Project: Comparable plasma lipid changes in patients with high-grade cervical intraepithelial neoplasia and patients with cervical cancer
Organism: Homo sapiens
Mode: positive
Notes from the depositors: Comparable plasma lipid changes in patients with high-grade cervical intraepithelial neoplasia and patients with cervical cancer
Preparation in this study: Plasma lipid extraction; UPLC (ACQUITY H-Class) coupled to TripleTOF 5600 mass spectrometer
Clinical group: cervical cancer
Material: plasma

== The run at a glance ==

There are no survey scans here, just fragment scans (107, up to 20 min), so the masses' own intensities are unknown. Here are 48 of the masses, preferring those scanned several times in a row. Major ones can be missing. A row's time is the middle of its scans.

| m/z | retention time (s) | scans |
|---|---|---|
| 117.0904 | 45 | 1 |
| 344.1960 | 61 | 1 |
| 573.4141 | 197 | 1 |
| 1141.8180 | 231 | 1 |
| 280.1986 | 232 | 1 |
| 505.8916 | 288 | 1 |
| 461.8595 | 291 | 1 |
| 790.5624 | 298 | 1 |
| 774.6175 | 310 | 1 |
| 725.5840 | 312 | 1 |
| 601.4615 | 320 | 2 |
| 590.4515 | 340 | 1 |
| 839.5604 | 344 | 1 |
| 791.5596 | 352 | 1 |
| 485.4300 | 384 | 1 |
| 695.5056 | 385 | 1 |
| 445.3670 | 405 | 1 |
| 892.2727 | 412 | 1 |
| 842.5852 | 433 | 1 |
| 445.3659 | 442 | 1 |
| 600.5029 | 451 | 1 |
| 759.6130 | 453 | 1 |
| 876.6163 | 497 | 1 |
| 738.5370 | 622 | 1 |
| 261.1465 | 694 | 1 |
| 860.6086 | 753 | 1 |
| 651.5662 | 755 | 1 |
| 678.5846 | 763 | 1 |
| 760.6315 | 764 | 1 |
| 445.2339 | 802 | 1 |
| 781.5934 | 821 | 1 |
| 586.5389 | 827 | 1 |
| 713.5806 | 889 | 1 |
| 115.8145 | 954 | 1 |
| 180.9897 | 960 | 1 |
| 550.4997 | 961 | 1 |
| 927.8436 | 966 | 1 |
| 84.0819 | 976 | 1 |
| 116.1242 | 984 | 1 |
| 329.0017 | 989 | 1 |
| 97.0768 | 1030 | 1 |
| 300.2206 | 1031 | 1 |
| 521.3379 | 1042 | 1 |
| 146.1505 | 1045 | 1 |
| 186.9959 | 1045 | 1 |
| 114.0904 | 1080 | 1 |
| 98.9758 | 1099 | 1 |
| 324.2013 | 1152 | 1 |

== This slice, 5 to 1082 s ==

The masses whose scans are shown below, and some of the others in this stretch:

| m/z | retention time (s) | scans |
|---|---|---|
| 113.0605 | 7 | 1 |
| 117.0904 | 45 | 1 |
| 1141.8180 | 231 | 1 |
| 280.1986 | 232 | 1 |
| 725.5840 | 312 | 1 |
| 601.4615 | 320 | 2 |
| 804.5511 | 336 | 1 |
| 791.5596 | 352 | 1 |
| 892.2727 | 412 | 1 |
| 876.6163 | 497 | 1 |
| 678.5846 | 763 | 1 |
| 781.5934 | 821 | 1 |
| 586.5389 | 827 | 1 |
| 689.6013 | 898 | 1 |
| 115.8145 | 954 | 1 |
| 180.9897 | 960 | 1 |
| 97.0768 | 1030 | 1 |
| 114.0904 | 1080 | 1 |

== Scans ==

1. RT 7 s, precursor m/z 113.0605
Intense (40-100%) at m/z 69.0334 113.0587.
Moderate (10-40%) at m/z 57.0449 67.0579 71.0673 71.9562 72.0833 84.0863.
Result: Tentative composition C6H9O2+.

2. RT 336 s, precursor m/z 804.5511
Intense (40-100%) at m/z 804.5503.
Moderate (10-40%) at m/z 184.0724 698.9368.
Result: C46H79NO8P+; most likely C46H78NO8P as [M+H]+. No structure assigned. A better scan would help confirm this. Estimated probability 0.76.
Peak assignments:
- 804.5503 = C46H79NO8P+ (precursor)
- 184.0724 = C5H15NO4P+

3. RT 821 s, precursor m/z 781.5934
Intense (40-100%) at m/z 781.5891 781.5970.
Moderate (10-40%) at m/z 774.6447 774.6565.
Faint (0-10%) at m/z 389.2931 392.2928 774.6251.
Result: Tentative composition C45H83NO7P+. What was isolated is the M+1 isotope of that ion.

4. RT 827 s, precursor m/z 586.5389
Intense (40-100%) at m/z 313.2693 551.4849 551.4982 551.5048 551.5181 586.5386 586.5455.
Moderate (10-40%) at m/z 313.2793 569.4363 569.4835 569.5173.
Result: Tentative composition C35H72NO5+. A better scan would help confirm this.

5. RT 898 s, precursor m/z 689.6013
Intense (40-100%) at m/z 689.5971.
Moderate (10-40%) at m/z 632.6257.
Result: Reads as inorganic or metal-containing ion. Estimated probability 0.65.

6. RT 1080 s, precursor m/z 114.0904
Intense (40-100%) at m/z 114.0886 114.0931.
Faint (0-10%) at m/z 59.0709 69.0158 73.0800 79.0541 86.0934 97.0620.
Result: Ion formula C6H12NO+; adduct and structure open. A better scan would help confirm this.

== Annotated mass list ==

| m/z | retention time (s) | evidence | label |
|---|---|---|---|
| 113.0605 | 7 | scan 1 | tentatively C6H9O2+ |
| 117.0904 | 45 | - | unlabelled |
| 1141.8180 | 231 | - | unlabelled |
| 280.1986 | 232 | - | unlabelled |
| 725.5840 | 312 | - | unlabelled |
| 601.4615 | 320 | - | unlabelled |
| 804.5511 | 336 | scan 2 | probably C46H78NO8P [M+H]+ |
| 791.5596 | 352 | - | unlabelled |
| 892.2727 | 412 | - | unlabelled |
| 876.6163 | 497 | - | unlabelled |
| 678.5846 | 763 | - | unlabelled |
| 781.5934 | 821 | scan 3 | perhaps an isotope peak of C45H83NO7P+ |
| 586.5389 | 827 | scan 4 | tentatively C35H72NO5+ |
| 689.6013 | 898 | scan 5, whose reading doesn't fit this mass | unlabelled |
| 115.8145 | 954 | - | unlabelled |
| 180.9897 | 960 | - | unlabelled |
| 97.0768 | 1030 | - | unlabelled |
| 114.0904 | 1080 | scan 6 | probably C6H12NO+ |